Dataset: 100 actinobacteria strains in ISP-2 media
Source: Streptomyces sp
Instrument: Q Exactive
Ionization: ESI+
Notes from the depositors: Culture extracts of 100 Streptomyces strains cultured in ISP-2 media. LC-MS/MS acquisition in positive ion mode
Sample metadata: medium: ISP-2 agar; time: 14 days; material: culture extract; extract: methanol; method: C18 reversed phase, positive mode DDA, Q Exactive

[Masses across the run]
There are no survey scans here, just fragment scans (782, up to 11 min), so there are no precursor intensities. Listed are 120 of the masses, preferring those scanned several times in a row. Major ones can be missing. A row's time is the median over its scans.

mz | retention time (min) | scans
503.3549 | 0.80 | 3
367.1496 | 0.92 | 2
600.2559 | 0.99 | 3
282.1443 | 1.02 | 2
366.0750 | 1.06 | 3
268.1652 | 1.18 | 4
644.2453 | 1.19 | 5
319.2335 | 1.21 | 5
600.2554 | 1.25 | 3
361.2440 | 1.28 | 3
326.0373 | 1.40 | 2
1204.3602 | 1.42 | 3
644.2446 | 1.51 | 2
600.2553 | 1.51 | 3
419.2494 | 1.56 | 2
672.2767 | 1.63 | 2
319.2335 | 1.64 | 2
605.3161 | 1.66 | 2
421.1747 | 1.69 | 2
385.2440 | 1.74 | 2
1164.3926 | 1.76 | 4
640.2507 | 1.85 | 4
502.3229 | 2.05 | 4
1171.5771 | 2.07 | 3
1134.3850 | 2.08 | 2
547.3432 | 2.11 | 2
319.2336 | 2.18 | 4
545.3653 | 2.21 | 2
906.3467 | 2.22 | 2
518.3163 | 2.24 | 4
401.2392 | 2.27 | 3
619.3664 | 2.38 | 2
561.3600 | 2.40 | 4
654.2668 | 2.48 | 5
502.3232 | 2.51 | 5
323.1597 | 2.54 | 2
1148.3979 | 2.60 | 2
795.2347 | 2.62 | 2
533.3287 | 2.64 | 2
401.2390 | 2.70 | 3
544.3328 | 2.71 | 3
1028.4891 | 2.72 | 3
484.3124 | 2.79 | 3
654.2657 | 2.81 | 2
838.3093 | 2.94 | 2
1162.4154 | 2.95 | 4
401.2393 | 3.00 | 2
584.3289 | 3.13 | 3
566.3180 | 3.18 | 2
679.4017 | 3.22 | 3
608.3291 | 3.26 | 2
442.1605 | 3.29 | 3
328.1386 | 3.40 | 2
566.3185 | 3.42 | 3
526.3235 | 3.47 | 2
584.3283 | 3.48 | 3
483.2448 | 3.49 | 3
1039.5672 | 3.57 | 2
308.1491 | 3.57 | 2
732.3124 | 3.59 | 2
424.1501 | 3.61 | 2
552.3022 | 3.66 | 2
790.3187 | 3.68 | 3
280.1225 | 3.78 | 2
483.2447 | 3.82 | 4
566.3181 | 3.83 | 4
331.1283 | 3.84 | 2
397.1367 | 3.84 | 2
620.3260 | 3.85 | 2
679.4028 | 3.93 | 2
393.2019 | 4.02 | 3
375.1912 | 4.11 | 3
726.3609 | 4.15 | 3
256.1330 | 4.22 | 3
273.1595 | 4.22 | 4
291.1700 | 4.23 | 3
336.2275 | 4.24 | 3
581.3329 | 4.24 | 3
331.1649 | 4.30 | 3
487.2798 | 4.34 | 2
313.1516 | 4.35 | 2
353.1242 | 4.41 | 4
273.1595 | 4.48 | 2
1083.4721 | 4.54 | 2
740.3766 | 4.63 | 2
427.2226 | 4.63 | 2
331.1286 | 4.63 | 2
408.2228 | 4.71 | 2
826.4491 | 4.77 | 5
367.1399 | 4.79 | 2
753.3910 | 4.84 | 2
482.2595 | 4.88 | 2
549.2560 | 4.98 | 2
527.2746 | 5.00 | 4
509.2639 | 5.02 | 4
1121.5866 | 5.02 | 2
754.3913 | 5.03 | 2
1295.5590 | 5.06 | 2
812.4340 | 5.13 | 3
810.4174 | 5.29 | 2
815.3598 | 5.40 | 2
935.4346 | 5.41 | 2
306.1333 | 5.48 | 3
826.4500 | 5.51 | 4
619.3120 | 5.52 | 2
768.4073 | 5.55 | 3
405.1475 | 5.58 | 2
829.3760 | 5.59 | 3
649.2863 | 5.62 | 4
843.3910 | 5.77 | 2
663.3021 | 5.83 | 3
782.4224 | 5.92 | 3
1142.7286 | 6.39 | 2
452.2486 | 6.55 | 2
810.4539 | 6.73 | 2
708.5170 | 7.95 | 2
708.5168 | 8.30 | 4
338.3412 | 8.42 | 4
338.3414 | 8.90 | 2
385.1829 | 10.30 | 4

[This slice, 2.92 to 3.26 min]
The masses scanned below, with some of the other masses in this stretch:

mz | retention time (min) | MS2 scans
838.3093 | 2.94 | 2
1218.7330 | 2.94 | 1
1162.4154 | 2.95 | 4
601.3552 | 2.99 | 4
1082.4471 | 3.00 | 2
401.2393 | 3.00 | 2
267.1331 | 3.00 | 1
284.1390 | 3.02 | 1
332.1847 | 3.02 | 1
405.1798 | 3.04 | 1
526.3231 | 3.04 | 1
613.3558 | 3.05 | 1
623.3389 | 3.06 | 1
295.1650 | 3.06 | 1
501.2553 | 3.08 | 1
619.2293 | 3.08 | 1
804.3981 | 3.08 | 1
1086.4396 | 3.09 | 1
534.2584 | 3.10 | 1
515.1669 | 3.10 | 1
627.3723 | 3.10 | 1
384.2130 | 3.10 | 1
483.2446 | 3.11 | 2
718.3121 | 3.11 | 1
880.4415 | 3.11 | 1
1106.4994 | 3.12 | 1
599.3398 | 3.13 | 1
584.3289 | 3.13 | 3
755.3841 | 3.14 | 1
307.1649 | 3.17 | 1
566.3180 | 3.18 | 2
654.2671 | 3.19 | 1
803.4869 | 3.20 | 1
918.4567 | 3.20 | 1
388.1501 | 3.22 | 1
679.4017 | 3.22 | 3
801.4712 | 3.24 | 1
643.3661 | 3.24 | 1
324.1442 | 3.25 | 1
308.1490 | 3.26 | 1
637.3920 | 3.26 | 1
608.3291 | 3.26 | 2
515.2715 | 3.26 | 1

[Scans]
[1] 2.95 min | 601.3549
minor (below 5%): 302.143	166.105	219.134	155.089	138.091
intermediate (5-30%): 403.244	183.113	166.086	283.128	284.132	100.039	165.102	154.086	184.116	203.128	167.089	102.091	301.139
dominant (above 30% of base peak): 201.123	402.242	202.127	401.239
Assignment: Likely formula C27H48N6O9 ([M+H]+, ion C27H49N6O9+).
Annotated peaks:
- 401.239 C18H33N4O6+
- 301.139 C13H21N2O6+
- 283.128 C13H19N2O5+
- 183.113 C9H15N2O2+
- 166.086 C9H12NO2+
- 165.102 C9H13N2O+
- 154.086 C8H12NO2+
- 102.091 C5H12NO+
- 100.039 C4H6NO2+
Ranked candidates for C27H48N6O9 [M+H]+:
- deferrioxamine E, O=C1CCC(O)=NCCCCCN(O)C(=O)CCC(O)=NCCCCCN(O)C(=O)CCC(O)=NCCCCCN1O, p=0.23
- none of these, p=0.77

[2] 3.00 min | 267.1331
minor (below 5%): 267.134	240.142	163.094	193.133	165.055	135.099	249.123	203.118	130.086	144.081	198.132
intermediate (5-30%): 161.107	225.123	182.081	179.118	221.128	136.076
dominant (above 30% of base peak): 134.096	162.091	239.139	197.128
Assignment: Composition C13H19N2O4+; not identified further. Likely class: Carboxylic acids and derivatives. Possibly formed in the source.
Annotated peaks:
- 267.134 C13H19N2O4+ precursor
- 239.139 C12H19N2O3+ (loss of CO)
- 225.123 C11H17N2O3+ (loss of C2H2O)
- 221.128 C12H17N2O2+ (loss of CH2O2)
- 197.128 C10H17N2O2+ (loss of C3H2O2)
- 182.081 C9H12NO3+ (loss of C4H7NO)
- 179.118 C10H15N2O+ (loss of C3H4O3)
- 162.091 C10H12NO+
- 161.107 C10H13N2+
- 136.076 C8H10NO+
- 134.096 C9H12N+

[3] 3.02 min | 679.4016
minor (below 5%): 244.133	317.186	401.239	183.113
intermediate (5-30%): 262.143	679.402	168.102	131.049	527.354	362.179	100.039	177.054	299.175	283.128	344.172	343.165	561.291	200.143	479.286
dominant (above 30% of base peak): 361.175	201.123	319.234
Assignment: By mass alone: 168.102 C9H14NO2+, 100.039 C4H6NO2+. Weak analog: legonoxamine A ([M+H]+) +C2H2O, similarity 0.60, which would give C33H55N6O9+.

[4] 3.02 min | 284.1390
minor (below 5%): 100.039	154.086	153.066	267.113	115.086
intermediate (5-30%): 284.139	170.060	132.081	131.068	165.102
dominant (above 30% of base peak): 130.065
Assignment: [M+H]+ of cyclo(L-Trp-L-Pro) (C16H17N3O2); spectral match. O=C1NC(Cc2c[nH]c3ccccc23)C(=O)N2CCCC12 No standard was run, so an isomer is possible. Belongs to Organic acids and derivatives > Carboxylic acids and derivatives.
Annotated peaks:
- 284.139 C16H18N3O2+ precursor
- 170.060 C11H8NO+
- 153.066 C7H9N2O2+
- 132.081 C9H10N+
- 130.065 C9H8N+ indolylmethyl (quinolinium)
- 115.086 C5H11N2O+

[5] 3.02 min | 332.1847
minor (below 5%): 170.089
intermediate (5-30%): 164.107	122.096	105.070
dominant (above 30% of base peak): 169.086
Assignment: By mass alone: 169.086 C9H13O3+, 164.107 C10H14NO+, 122.096 C8H12N+, 105.070 C8H9+. Ranked ion formulas (unconfirmed): C19H26NO4+, score 0.50.

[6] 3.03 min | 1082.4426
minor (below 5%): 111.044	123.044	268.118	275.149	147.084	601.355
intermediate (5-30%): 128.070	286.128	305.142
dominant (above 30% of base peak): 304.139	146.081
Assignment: By mass alone: 146.081 C6H12NO3+, 128.070 C6H10NO2+.

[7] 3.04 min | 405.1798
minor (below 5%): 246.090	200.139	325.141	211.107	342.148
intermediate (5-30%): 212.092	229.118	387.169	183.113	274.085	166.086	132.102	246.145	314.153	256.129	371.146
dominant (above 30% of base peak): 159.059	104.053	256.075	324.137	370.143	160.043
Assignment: Likely formula C16H28N4O6S ([M+H]+, ion C16H29N4O6S+). Likely class: Polypeptides.
Annotated peaks:
- 387.169 C16H27N4O5S+ (loss of H2O)
- 370.143 C16H24N3O5S+ (loss of H2O + NH3)
- 324.137 C15H22N3O3S+
- 314.153 C14H24N3O3S+ (loss of C2H5NO3)
- 274.085 C10H16N3O4S+
- 256.129 C11H18N3O4+
- 256.075 C10H14N3O3S+
- 246.145 C10H20N3O4+
- 246.090 C9H16N3O3S+
- 229.118 C10H17N2O4+
- 212.092 C10H14NO4+
- 211.107 C10H15N2O3+
- 200.139 C9H18N3O2+
- 183.113 C9H15N2O2+
- 166.086 C9H12NO2+
- 160.043 C6H10NO2S+
- 159.059 C6H11N2OS+
- 132.102 C6H14NO2+
- 104.053 C4H10NS+
Ranked candidates for C16H28N4O6S [M+H]+:
- CSCCC(NC=O)C(=O)NC(CC(N)=O)C(=O)NC(CC(C)C)C(=O)O (in silico), p=0.09
- CCC(C)C(NC(=O)C(CC(N)=O)NC(=O)C(CCSC)NC=O)C(=O)O (in silico), p=0.03
- none of these, p=0.88

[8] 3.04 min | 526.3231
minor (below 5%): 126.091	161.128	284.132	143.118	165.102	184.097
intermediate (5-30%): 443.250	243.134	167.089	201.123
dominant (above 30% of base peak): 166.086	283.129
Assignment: Likely formula C25H43N5O7 ([M+H]+, ion C25H44N5O7+).
Annotated peaks:
- 443.250 C20H35N4O7+ (loss of C5H9N)
- 283.129 C13H19N2O5+
- 243.134 C11H19N2O4+
- 166.086 C9H12NO2+
- 161.128 C7H17N2O2+
- 126.091 C7H12NO+

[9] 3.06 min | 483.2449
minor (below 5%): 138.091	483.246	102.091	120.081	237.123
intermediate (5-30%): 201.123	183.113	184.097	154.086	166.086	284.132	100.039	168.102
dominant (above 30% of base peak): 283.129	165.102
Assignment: Best ion formula, uncertain: C22H35N4O8+.
Annotated peaks:
- 483.246 C22H35N4O8+ precursor
- 283.129 C13H19N2O5+
- 184.097 C9H14NO3+
- 183.113 C9H15N2O2+
- 168.102 C9H14NO2+
- 166.086 C9H12NO2+
- 165.102 C9H13N2O+
- 154.086 C8H12NO2+
- 138.091 C8H12NO+
- 100.039 C4H6NO2+

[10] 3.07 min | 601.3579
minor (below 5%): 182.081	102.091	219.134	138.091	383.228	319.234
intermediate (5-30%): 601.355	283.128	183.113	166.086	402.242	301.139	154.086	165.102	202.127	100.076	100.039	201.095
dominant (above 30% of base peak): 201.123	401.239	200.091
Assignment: By mass alone: 166.086 C9H12NO2+, 165.102 C9H13N2O+, 154.086 C8H12NO2+, 100.076 C5H10NO+, 100.039 C4H6NO2+.

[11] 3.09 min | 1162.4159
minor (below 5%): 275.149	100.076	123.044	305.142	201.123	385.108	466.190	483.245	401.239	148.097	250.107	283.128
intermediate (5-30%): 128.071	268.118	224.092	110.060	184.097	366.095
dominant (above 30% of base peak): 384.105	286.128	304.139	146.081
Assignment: By mass alone: 146.081 C6H12NO3+, 128.071 C6H10NO2+, 110.060 C6H8NO+.

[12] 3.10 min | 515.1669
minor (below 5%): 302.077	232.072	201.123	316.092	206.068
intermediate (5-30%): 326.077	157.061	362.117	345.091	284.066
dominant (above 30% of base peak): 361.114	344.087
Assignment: By mass alone: 157.061 C6H9N2O3+. Ranked ion formulas (unconfirmed): C26H23N6O6+, score 0.29.

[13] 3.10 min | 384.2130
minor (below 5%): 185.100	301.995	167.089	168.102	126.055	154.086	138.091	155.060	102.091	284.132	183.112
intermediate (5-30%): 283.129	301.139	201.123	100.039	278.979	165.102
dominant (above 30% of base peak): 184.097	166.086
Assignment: Best ion formula, uncertain: C18H30N3O6+.
Annotated peaks:
- 301.139 C13H21N2O6+ (loss of C5H9N)
- 283.129 C13H19N2O5+
- 184.097 C9H14NO3+
- 166.086 C9H12NO2+
- 165.102 C9H13N2O+
- 100.039 C4H6NO2+

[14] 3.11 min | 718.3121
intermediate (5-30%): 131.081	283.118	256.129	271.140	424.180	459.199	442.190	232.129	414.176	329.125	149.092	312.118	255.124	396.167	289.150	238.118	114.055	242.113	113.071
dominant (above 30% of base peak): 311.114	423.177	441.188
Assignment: By mass alone: 149.092 C5H13N2O3+, 131.081 C5H11N2O2+, 114.055 C5H8NO2+, 113.071 C5H9N2O+.

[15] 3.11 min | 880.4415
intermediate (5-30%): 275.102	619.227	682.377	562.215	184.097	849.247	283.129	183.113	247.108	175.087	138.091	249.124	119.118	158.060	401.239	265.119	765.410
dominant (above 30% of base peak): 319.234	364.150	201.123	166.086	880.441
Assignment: By mass alone: 166.086 C9H12NO2+, 138.091 C8H12NO+, 119.118 C5H15N2O+.

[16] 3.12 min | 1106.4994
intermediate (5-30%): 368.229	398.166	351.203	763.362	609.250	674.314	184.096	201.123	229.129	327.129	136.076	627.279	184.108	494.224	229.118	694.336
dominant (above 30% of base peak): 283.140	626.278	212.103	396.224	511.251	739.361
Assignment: By mass alone: 136.076 C8H10NO+.

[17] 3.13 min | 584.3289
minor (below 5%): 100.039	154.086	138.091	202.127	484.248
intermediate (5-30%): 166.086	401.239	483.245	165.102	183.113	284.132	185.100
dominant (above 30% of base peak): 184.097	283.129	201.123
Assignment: Likely formula C27H45N5O9 ([M+H]+, ion C27H46N5O9+).
Annotated peaks:
- 483.245 C22H35N4O8+
- 401.239 C18H33N4O6+
- 283.129 C13H19N2O5+
- 184.097 C9H14NO3+
- 183.113 C9H15N2O2+
- 166.086 C9H12NO2+
- 165.102 C9H13N2O+
- 154.086 C8H12NO2+
- 100.039 C4H6NO2+

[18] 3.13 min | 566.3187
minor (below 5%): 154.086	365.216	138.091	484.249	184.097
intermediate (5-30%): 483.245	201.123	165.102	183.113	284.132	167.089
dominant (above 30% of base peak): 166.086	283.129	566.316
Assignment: Best ion formula, uncertain: C27H44N5O8+. This ion alone may not settle the call.
Annotated peaks:
- 566.316 C27H44N5O8+ precursor
- 483.245 C22H35N4O8+ (loss of C5H9N)
- 283.129 C13H19N2O5+
- 183.113 C9H15N2O2+
- 166.086 C9H12NO2+
- 165.102 C9H13N2O+

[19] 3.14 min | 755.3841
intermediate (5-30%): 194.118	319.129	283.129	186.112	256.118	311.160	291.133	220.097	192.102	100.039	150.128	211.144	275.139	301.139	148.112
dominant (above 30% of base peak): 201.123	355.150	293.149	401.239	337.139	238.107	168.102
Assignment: By mass alone: 168.102 C9H14NO2+, 150.128 C10H16N+, 148.112 C10H14N+, 100.039 C4H6NO2+.

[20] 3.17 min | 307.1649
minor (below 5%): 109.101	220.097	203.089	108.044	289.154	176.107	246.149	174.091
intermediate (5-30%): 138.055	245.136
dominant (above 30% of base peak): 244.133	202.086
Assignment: Best ion formula, uncertain: C16H23N2O4+.
Annotated peaks:
- 244.133 C15H18NO2+ (loss of CH5NO2)
- 202.086 C12H12NO2+
- 138.055 C7H8NO2+
- 109.101 C8H13+

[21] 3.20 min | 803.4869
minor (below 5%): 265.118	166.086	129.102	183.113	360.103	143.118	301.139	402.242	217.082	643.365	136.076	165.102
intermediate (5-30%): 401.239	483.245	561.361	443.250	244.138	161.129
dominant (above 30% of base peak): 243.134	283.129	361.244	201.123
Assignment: Best ion formula, uncertain: C36H67N8O12+.
Annotated peaks:
- 561.361 C25H49N6O8+
- 483.245 C22H35N4O8+
- 443.250 C20H35N4O7+
- 361.244 C16H33N4O5+
- 283.129 C13H19N2O5+
- 265.118 C13H17N2O4+
- 243.134 C11H19N2O4+
- 166.086 C9H12NO2+
- 161.129 C7H17N2O2+

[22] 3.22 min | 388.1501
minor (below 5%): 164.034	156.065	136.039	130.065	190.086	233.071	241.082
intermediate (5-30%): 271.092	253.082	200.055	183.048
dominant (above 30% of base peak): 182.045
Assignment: Likely formula C19H21N3O6 ([M+H]+, ion C19H22N3O6+).
Annotated peaks:
- 271.092 C11H15N2O6+
- 253.082 C11H13N2O5+
- 200.055 C8H10NO5+
- 182.045 C8H8NO4+
- 164.034 C8H6NO3+
- 156.065 C7H10NO3+
- 136.039 C7H6NO2+

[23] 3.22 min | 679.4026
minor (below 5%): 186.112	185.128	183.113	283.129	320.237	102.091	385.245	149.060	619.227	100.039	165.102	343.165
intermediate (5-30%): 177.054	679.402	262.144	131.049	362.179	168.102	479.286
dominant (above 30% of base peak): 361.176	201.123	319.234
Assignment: By mass alone: 168.102 C9H14NO2+. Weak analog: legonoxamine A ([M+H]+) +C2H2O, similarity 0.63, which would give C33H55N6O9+.

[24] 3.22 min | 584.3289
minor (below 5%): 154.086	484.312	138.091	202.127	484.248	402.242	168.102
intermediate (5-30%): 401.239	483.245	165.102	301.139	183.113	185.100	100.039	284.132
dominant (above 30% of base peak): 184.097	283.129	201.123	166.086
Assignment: Likely formula C27H45N5O9 ([M+H]+, ion C27H46N5O9+).
Annotated peaks:
- 483.245 C22H35N4O8+
- 401.239 C18H33N4O6+
- 301.139 C13H21N2O6+
- 283.129 C13H19N2O5+
- 184.097 C9H14NO3+
- 183.113 C9H15N2O2+
- 166.086 C9H12NO2+
- 165.102 C9H13N2O+
- 154.086 C8H12NO2+
- 100.039 C4H6NO2+

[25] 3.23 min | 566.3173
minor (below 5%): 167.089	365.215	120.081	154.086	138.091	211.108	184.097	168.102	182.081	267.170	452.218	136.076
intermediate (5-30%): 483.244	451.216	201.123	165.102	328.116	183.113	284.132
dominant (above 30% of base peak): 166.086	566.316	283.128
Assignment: Best ion formula, uncertain: C27H44N5O8+. This ion alone may not settle the call.
Annotated peaks:
- 566.316 C27H44N5O8+ precursor
- 483.244 C22H35N4O8+ (loss of C5H9N)
- 283.128 C13H19N2O5+
- 183.113 C9H15N2O2+
- 166.086 C9H12NO2+
- 165.102 C9H13N2O+

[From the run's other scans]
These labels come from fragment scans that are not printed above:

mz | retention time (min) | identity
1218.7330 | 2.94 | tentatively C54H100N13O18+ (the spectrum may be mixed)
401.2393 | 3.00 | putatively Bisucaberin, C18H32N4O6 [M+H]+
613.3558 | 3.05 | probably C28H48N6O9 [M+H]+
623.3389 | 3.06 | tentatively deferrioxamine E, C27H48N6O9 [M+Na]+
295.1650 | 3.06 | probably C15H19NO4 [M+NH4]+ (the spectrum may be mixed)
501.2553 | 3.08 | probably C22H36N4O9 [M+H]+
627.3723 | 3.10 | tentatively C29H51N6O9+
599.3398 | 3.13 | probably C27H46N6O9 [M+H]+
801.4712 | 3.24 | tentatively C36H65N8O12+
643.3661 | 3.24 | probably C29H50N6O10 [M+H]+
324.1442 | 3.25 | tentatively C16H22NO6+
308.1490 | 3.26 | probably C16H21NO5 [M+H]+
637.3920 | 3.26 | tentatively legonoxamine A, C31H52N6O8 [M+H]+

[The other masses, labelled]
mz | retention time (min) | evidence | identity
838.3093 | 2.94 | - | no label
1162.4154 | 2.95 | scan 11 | no label
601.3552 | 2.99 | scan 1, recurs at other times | probably C27H48N6O9 [M+H]+ (perhaps background, or a peak's tail)
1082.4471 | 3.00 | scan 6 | no label
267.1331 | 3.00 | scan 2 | C13H19N2O4+
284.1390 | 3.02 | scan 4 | putatively cyclo(L-Trp-L-Pro), C16H17N3O2 [M+H]+
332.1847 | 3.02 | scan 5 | no label
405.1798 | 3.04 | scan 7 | probably C16H28N4O6S [M+H]+
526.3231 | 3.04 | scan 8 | probably C25H43N5O7 [M+H]+
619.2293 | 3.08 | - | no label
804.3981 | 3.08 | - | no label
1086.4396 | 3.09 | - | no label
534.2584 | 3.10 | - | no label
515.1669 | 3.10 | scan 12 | no label
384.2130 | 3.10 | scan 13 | tentatively C18H30N3O6+
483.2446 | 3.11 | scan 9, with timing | probably [M+H-H2O]+ of the molecule that gives 501.2553 (C22H36N4O9)
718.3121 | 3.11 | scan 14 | no label
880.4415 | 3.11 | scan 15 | no label
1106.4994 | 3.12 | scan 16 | no label
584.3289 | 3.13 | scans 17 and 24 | probably C27H45N5O9 [M+H]+
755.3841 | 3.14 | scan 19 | no label
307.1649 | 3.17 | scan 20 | tentatively C16H23N2O4+
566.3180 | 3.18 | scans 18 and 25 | tentatively C27H44N5O8+
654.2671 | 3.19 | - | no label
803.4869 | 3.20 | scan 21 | tentatively C36H67N8O12+
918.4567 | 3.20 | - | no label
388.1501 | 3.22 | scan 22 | probably C19H21N3O6 [M+H]+
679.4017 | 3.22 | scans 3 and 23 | no label
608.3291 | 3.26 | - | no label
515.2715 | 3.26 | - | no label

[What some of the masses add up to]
- At 3.08 min, 2 masses probably come from one molecule, C22H36N4O9: 501.2553 [M+H]+ and 483.2446 [M+H-H2O]+.